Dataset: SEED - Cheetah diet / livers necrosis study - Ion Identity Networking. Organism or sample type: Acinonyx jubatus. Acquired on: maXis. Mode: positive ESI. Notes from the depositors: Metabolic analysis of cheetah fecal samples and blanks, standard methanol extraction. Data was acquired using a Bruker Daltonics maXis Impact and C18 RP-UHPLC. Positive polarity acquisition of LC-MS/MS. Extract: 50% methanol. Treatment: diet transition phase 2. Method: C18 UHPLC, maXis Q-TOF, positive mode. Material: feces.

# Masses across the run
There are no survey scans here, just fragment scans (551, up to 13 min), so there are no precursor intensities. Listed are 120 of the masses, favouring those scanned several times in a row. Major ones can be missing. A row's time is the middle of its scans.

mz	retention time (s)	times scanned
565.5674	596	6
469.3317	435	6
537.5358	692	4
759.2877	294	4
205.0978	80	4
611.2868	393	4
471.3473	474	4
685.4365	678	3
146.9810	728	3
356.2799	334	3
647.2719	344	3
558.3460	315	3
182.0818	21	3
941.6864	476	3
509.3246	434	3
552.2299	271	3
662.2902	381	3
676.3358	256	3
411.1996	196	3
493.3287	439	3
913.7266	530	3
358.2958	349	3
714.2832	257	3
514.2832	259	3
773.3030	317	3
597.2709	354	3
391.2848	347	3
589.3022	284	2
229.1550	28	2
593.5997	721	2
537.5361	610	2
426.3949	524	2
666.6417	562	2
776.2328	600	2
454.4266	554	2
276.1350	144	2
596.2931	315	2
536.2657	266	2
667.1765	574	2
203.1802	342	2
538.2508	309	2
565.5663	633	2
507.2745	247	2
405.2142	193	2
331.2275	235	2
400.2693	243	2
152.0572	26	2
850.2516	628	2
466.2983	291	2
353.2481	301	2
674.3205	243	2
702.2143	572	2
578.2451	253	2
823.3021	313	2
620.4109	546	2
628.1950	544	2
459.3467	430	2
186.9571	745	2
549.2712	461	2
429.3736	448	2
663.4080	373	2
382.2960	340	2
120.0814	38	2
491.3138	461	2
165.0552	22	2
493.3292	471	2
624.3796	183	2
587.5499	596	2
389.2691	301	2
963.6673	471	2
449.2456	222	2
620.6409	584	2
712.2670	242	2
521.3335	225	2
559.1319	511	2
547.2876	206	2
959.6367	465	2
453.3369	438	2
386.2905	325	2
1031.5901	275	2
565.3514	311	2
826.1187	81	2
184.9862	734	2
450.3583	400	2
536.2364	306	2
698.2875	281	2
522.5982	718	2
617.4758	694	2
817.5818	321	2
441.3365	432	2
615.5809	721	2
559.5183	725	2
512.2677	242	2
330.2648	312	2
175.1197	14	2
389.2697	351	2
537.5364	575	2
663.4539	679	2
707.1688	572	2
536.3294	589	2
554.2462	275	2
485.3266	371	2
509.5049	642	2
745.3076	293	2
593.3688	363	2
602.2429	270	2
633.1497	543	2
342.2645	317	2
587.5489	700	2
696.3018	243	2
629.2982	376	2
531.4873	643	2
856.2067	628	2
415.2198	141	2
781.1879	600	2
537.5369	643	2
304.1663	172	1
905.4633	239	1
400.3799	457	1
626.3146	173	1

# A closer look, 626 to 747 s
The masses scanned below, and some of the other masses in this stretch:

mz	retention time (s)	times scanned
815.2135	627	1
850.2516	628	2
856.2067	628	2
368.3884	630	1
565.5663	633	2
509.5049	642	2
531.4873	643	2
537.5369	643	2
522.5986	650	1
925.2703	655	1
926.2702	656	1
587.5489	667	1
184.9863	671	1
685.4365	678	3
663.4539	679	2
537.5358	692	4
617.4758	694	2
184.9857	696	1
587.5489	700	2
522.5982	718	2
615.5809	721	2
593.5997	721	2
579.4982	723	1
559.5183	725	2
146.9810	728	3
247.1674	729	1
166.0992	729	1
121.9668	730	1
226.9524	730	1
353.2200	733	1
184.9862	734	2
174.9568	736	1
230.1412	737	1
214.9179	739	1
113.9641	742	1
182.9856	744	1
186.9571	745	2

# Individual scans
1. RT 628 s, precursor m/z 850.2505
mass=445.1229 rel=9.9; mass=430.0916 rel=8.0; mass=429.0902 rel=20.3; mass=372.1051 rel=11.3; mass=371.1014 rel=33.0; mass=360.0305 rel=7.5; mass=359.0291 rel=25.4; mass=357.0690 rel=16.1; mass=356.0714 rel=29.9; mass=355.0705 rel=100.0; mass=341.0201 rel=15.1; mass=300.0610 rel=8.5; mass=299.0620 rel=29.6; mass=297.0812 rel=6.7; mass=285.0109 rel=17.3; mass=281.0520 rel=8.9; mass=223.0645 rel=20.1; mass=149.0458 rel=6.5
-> Reads as siloxane background ion.

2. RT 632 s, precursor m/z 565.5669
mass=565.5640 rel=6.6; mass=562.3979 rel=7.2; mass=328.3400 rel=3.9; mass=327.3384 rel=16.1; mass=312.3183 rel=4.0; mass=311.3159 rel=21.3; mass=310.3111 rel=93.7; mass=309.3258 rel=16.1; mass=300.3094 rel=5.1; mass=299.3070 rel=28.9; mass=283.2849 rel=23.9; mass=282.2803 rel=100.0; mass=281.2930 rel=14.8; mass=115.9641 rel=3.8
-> [M+H]+ of C36H72N2O2; probably N-[2-(hexadecanoylamino)ethyl]octadecanamide, CCCCCCCCCCCCCCCCCC(=O)NCCNC(=O)CCCCCCCCCCCCCCC or a near isomer. Likely class: Fatty Acyls.
Assigned peaks: 282.2803 = C18H36NO+ | 299.3070 = C18H39N2O+ | 310.3111 = C20H40NO+ | 327.3384 = C20H43N2O+ | 565.5640 = C36H73N2O2+ precursor

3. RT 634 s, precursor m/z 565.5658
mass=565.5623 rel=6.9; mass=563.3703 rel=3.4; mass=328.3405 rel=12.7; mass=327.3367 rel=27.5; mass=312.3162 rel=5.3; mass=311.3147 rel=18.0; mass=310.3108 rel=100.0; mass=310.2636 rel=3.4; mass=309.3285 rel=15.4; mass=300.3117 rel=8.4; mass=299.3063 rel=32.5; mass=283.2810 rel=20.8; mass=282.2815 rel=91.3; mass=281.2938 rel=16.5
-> [M+H]+ of C36H72N2O2; probably N-[2-(hexadecanoylamino)ethyl]octadecanamide, CCCCCCCCCCCCCCCCCC(=O)NCCNC(=O)CCCCCCCCCCCCCCC or a near isomer. Likely class: Fatty Acyls.
Assigned peaks: 282.2815 = C18H36NO+ | 299.3063 = C18H39N2O+ | 309.3285 = C20H41N2+ | 310.3108 = C20H40NO+ | 327.3367 = C20H43N2O+ | 565.5623 = C36H73N2O2+ precursor

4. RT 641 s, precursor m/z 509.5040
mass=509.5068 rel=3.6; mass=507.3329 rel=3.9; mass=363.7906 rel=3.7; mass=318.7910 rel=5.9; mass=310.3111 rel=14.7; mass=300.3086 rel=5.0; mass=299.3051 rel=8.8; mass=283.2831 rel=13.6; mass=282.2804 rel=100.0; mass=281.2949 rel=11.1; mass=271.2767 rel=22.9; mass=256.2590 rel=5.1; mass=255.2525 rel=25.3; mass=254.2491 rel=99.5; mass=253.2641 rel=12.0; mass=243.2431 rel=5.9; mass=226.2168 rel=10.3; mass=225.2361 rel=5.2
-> Tentatively N-[2-(tetradecanoylamino)ethyl]hexadecanamide, CCCCCCCCCCCCCCCC(=O)NCCNC(=O)CCCCCCCCCCCCC or a related isomer (C32H64N2O2, [M+H]+). Likely class: Fatty Acyls.
Assigned peaks: 226.2168 = C14H28NO+ | 243.2431 = C14H31N2O+ | 253.2641 = C16H33N2+ | 254.2491 = C16H32NO+ | 271.2767 = C16H35N2O+ | 281.2949 = C18H37N2+ | 282.2804 = C18H36NO+ | 299.3051 = C18H39N2O+ | 310.3111 = C20H40NO+ (C12H25NO lost) | 509.5068 = C32H65N2O2+ precursor

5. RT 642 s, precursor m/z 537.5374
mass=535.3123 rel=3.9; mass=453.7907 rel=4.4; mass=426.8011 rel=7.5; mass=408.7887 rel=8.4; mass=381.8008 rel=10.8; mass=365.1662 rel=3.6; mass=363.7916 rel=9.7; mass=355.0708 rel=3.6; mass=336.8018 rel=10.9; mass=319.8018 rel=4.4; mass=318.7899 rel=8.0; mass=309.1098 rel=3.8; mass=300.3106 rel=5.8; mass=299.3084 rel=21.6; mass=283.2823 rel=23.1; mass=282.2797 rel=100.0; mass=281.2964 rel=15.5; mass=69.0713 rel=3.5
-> Tentatively N-[2-(hexadecanoylamino)ethyl]hexadecanamide, CCCCCCCCCCCCCCCC(=O)NCCNC(=O)CCCCCCCCCCCCCCC or a related isomer (C34H68N2O2, [M+H]+). Likely class: Fatty Acyls. A better scan would help confirm this.
Assigned peaks: 281.2964 = C18H37N2+ | 282.2797 = C18H36NO+ | 299.3084 = C18H39N2O+

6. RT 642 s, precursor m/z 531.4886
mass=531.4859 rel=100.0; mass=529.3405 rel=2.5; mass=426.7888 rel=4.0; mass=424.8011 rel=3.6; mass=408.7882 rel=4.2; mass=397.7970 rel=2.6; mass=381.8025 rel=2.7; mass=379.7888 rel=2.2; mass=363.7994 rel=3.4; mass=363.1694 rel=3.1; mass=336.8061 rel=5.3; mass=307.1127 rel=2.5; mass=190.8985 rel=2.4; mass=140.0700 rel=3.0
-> Appears at about the same time as scan 4, and the two masses fit one molecule, C32H64N2O2, as [M+H]+ there and [M+Na]+ here. So this ion is probably C32H64N2NaO2+.

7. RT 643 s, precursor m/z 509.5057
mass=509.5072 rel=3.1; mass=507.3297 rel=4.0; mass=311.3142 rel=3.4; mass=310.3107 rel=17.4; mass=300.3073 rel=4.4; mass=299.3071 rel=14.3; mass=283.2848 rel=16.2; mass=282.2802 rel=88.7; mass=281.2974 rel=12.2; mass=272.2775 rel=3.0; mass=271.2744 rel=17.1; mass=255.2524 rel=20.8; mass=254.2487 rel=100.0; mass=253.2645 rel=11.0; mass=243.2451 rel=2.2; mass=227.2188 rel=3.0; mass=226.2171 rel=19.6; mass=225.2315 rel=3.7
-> Tentatively N-[2-(tetradecanoylamino)ethyl]hexadecanamide, CCCCCCCCCCCCCCCC(=O)NCCNC(=O)CCCCCCCCCCCCC or a related isomer (C32H64N2O2, [M+H]+). Likely class: Fatty Acyls.
Assigned peaks: 226.2171 = C14H28NO+ | 253.2645 = C16H33N2+ | 254.2487 = C16H32NO+ | 271.2744 = C16H35N2O+ | 281.2974 = C18H37N2+ | 282.2802 = C18H36NO+ | 299.3071 = C18H39N2O+ | 310.3107 = C20H40NO+ (C12H25NO lost) | 509.5072 = C32H65N2O2+ precursor

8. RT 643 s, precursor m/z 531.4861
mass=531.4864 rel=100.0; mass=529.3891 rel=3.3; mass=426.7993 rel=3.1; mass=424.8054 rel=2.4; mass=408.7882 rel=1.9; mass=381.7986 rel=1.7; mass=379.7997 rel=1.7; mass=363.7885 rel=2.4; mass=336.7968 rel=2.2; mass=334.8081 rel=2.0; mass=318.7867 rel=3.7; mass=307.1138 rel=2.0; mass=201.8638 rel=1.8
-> Appears at about the same time as scan 4, and the two masses fit one molecule, C32H64N2O2, as [M+H]+ there and [M+Na]+ here. So this ion is probably C32H64N2NaO2+.

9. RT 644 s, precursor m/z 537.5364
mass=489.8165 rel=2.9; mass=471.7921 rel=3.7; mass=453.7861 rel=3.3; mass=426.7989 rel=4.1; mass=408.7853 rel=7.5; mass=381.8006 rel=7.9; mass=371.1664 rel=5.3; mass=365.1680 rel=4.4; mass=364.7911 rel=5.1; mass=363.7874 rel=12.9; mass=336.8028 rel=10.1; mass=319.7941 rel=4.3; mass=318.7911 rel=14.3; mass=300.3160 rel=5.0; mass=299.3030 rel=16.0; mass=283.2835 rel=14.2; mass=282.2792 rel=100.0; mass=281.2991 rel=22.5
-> Tentatively N-[2-(hexadecanoylamino)ethyl]hexadecanamide, CCCCCCCCCCCCCCCC(=O)NCCNC(=O)CCCCCCCCCCCCCCC or a related isomer (C34H68N2O2, [M+H]+). Likely class: Fatty Acyls.
Assigned peaks: 282.2792 = C18H36NO+

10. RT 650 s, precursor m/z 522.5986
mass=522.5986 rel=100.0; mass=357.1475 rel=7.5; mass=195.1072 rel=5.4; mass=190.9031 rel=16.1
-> Tentative composition C36H76N+. A better scan would help confirm this.

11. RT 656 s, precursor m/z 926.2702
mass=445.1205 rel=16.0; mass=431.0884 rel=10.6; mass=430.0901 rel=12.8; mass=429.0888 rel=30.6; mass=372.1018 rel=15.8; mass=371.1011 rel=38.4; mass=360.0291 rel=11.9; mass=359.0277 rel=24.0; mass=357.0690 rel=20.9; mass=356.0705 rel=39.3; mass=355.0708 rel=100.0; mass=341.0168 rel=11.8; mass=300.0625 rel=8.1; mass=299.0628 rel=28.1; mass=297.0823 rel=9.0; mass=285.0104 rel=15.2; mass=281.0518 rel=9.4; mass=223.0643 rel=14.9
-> Reads as siloxane background ion.

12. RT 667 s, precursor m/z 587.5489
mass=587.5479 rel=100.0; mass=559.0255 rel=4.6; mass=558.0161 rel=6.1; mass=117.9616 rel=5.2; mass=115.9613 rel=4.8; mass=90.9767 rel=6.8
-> Reads as inorganic or metal-containing ion.

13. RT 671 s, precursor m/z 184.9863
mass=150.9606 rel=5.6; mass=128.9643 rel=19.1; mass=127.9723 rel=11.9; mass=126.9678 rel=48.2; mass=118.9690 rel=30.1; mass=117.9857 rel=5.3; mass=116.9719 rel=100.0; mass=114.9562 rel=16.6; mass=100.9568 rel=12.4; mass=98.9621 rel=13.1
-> Reads as inorganic or metal-containing ion.

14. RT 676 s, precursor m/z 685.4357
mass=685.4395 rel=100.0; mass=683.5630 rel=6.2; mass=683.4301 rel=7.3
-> Composition C42H63NaO4P+; not identified further. Another ion of the same compound would help confirm this.

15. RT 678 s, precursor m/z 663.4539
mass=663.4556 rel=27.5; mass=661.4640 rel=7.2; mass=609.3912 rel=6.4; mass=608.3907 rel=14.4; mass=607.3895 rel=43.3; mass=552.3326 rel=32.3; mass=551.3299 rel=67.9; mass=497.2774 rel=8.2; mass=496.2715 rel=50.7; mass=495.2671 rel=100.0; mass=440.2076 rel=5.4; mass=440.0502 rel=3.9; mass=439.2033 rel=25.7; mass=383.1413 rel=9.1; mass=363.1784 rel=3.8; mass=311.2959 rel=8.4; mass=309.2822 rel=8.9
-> [M+H]+ of Tris(2,4-di-tert-butylphenyl)phosphate (C42H63O4P); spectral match. CC(C)(C)c1ccc(OP(=O)(Oc2ccc(C(C)(C)C)cc2C(C)(C)C)Oc2ccc(C(C)(C)C)cc2C(C)(C)C)c(C(C)(C)C)c1. (Organic phosphoric acids and derivatives).
Assigned peaks: 383.1413 = C22H24O4P+ | 439.2033 = C26H32O4P+ | 495.2671 = C30H40O4P+ (C12H24 lost) | 551.3299 = C34H48O4P+ (C8H16 lost) | 663.4556 = C42H64O4P+ precursor

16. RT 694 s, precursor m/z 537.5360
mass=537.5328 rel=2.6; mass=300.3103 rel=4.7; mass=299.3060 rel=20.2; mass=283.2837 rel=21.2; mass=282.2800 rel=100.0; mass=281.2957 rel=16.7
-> Tentatively N-[2-(hexadecanoylamino)ethyl]hexadecanamide, CCCCCCCCCCCCCCCC(=O)NCCNC(=O)CCCCCCCCCCCCCCC or a related isomer (C34H68N2O2, [M+H]+). Likely class: Fatty Acyls.
Assigned peaks: 281.2957 = C18H37N2+ | 282.2800 = C18H36NO+ | 299.3060 = C18H39N2O+ | 537.5328 = C34H69N2O2+ precursor

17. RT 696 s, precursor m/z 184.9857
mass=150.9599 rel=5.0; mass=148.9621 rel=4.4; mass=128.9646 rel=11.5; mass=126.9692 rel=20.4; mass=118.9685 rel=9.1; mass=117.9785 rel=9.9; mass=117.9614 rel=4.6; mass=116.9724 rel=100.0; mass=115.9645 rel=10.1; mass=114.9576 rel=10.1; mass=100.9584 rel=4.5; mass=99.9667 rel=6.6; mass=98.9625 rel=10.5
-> Reads as inorganic or metal-containing ion.

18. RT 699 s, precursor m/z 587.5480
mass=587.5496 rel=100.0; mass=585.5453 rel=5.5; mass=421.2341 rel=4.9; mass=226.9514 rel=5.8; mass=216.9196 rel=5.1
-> Reads as inorganic or metal-containing ion.

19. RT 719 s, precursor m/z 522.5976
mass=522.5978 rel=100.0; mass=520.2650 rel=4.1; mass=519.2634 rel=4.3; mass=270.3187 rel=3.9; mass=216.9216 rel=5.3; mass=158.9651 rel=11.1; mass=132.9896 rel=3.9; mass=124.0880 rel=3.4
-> Tentative composition C36H76N+.

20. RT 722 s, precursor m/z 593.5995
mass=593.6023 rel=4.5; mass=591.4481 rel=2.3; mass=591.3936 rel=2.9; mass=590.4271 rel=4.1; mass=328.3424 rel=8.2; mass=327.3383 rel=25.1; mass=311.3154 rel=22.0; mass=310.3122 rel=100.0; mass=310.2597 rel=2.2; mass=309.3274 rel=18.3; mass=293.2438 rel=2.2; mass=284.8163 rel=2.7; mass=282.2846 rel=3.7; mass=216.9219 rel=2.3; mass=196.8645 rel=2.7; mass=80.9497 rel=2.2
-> Tentative composition C38H77N2O2+. This spectrum alone may not be enough to confirm it.
Possible structures for C38H76N2O2 [M+H]+ (probability): CCCCCCCCCCCCCCCCCC(=O)NCCNC(=O)CCCCCCCCCCCCCCCCC (0.52) | N-(2-aminoethyl)-N-octadecanoyloctadecanamide, CCCCCCCCCCCCCCCCCC(=O)N(CCN)C(=O)CCCCCCCCCCCCCCCCC (0.03) | something else (0.45)
Assigned peaks: 309.3274 = C20H41N2+ | 310.3122 = C20H40NO+ | 327.3383 = C20H43N2O+ | 593.6023 = C38H77N2O2+ precursor

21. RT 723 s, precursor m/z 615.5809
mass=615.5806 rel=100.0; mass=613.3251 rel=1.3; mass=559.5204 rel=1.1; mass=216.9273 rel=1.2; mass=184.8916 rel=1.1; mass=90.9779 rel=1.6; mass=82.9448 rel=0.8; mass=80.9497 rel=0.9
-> Composition C38H76N2NaO2+; not identified further. Another ion of the same compound would help confirm this.

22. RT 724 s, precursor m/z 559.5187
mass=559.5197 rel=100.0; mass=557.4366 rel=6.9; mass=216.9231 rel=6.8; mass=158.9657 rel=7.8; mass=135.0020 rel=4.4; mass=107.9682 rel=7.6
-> Reads as inorganic or metal-containing ion. A better scan would help confirm this.

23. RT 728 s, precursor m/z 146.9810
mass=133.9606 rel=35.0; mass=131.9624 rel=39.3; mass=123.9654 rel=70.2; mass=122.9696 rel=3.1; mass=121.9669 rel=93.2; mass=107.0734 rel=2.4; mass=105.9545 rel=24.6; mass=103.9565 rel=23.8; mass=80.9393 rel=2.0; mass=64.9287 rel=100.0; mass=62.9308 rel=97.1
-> Reads as inorganic or metal-containing ion.

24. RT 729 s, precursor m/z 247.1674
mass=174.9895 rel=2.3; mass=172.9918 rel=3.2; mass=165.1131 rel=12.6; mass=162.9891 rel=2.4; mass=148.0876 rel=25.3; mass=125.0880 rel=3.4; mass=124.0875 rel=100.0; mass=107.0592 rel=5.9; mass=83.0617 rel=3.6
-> Tentative composition C12H19N6+. Another ion of the same compound would help confirm this.
Assigned peaks: 124.0875 = C6H10N3+ (C6H9N3 lost) | 148.0876 = C8H10N3+ (C4H9N3 lost)

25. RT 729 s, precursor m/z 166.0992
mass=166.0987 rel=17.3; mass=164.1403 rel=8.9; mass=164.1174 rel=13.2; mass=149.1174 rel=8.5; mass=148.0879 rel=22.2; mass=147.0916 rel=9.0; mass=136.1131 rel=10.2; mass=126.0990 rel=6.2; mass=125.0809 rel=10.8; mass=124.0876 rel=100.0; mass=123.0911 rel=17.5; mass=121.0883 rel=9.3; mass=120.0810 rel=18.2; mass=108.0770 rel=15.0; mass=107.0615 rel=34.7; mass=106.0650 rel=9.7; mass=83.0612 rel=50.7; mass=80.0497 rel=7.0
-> C8H12N3O+; most likely C8H11N3O as [M+H]+. No structure assigned.
Assigned peaks: 80.0497 = C5H6N+ (C3H6N2O lost) | 83.0612 = C4H7N2+ (C4H5NO lost) | 106.0650 = C7H8N+ (CH4N2O lost) | 107.0615 = C6H7N2+ (C2H5NO lost) | 124.0876 = C6H10N3+ (C2H2O lost) | 148.0879 = C8H10N3+ (H2O lost) | 166.0987 = C8H12N3O+ precursor

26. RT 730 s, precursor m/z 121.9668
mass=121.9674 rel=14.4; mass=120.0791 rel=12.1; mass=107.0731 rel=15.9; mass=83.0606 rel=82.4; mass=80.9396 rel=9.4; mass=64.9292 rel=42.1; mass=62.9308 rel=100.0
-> Reads as inorganic or metal-containing ion.

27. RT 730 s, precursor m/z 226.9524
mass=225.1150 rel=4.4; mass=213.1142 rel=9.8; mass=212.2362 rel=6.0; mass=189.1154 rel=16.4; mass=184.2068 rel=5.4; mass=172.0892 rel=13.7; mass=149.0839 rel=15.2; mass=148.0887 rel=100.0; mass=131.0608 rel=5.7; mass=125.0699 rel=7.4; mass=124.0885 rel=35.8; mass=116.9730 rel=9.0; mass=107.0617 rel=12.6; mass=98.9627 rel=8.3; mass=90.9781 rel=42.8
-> Reads as salt cluster ion. A better scan would help confirm this.

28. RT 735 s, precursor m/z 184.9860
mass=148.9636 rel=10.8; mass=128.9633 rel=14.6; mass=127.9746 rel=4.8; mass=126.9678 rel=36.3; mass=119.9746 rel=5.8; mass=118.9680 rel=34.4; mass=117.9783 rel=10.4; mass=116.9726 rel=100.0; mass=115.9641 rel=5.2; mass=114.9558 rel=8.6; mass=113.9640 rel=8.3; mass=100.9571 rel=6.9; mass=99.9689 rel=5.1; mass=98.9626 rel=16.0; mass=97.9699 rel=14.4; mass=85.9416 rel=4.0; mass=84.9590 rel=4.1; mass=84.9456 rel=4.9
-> Reads as inorganic or metal-containing ion.

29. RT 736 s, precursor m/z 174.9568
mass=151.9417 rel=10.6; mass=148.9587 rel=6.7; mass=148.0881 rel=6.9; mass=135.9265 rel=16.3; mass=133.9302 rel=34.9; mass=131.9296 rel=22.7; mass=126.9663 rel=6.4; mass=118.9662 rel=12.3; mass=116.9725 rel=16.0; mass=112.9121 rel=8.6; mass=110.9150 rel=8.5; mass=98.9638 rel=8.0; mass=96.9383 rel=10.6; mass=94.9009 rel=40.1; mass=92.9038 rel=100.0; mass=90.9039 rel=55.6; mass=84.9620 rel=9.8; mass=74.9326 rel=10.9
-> Reads as inorganic or metal-containing ion.

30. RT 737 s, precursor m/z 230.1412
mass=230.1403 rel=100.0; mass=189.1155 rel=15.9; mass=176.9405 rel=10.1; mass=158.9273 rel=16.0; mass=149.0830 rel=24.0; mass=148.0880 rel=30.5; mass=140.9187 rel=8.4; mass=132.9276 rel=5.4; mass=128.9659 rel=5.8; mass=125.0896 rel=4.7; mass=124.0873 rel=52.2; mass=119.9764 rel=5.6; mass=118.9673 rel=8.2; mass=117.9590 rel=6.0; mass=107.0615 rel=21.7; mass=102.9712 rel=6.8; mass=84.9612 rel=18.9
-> Tentative composition C12H16N5+. A better scan would help confirm this.
Assigned peaks: 107.0615 = C6H7N2+ (C6H9N3 lost) | 124.0873 = C6H10N3+ (C6H6N2 lost) | 148.0880 = C8H10N3+ (C4H6N2 lost) | 149.0830 = C7H9N4+ (C5H7N lost) | 230.1403 = C12H16N5+ precursor

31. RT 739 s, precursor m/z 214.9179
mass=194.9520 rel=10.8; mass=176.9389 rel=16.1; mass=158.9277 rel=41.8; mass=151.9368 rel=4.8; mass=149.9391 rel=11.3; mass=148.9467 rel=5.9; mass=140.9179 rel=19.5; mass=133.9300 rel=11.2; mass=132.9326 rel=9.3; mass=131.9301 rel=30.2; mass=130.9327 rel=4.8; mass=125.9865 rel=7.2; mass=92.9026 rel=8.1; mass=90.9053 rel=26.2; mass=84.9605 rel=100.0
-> Reads as inorganic or metal-containing ion.

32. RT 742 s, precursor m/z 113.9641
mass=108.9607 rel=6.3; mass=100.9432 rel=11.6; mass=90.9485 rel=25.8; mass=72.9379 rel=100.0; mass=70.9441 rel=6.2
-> Likely iron adduct ion: FeC2H4NO+.

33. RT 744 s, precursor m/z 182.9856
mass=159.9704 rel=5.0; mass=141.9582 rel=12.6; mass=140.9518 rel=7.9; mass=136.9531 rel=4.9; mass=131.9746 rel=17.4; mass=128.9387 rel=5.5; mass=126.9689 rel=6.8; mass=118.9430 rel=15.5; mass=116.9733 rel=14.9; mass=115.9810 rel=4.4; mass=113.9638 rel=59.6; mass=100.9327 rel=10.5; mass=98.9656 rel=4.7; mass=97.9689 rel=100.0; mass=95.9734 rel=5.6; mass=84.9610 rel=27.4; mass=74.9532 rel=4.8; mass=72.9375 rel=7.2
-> Reads as inorganic or metal-containing ion.

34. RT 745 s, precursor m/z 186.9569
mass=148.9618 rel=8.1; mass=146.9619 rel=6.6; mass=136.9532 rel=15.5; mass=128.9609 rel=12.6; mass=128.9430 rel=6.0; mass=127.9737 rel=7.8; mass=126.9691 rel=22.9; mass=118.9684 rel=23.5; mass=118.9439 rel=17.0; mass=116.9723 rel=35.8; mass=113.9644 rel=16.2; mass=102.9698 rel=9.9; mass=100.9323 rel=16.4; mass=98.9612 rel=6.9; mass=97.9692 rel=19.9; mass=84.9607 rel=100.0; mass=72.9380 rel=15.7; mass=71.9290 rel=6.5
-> Reads as inorganic or metal-containing ion.

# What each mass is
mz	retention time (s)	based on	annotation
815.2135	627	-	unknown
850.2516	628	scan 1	probably a siloxane background ion
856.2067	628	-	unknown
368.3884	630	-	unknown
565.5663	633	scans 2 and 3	likely N-[2-(hexadecanoylamino)ethyl]octadecanamide or an isomer, C36H72N2O2 [M+H]+, usually a lab contaminant
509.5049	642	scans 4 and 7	tentatively N-[2-(tetradecanoylamino)ethyl]hexadecanamide or an isomer, C32H64N2O2 [M+H]+, usually a lab contaminant
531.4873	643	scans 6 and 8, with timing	probably [M+Na]+ of the molecule that gives 509.5049 (C32H64N2O2), usually a lab contaminant
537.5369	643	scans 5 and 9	tentatively N-[2-(hexadecanoylamino)ethyl]hexadecanamide or an isomer, C34H68N2O2 [M+H]+, usually a lab contaminant
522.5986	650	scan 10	tentatively C36H76N+
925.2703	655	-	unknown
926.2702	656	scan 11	probably a siloxane background ion
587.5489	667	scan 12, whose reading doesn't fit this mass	unknown
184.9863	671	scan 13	probably an inorganic or metal-containing ion
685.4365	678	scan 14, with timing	probably [M+Na]+ of the molecule that gives 663.4539 (putatively Tris(2,4-di-tert-butylphenyl)phosphate), usually a lab contaminant
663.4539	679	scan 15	putatively Tris(2,4-di-tert-butylphenyl)phosphate, C42H63O4P [M+H]+, usually a lab contaminant
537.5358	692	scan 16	tentatively N-[2-(hexadecanoylamino)ethyl]hexadecanamide or an isomer, C34H68N2O2 [M+H]+, usually a lab contaminant
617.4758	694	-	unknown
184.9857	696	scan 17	probably an inorganic or metal-containing ion
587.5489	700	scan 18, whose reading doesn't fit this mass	unknown
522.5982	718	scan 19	tentatively C36H76N+
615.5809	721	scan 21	probably C38H76N2NaO2+
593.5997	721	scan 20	tentatively C38H77N2O2+
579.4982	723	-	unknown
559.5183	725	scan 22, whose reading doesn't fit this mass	unknown
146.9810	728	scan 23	probably an inorganic or metal-containing ion
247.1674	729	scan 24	tentatively C12H19N6+
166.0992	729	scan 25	probably C8H11N3O [M+H]+
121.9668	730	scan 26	probably an inorganic or metal-containing ion
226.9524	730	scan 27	probably a salt cluster ion
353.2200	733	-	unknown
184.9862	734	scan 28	probably an inorganic or metal-containing ion
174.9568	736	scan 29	probably an inorganic or metal-containing ion
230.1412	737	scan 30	tentatively C12H16N5+
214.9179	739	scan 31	probably an inorganic or metal-containing ion
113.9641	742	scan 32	probably an iron adduct ion
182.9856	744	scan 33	probably an inorganic or metal-containing ion
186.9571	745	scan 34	probably an inorganic or metal-containing ion

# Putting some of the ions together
- At 642 s, 2 masses probably come from one molecule, tentatively N-[2-(tetradecanoylamino)ethyl]hexadecanamide or an isomer (C32H64N2O2), usually a lab contaminant: 509.5049 [M+H]+ and 531.4873 [M+Na]+.
- At 679 s, 2 masses probably come from one molecule, putatively Tris(2,4-di-tert-butylphenyl)phosphate (C42H63O4P), usually a lab contaminant: 663.4539 [M+H]+ and 685.4365 [M+Na]+.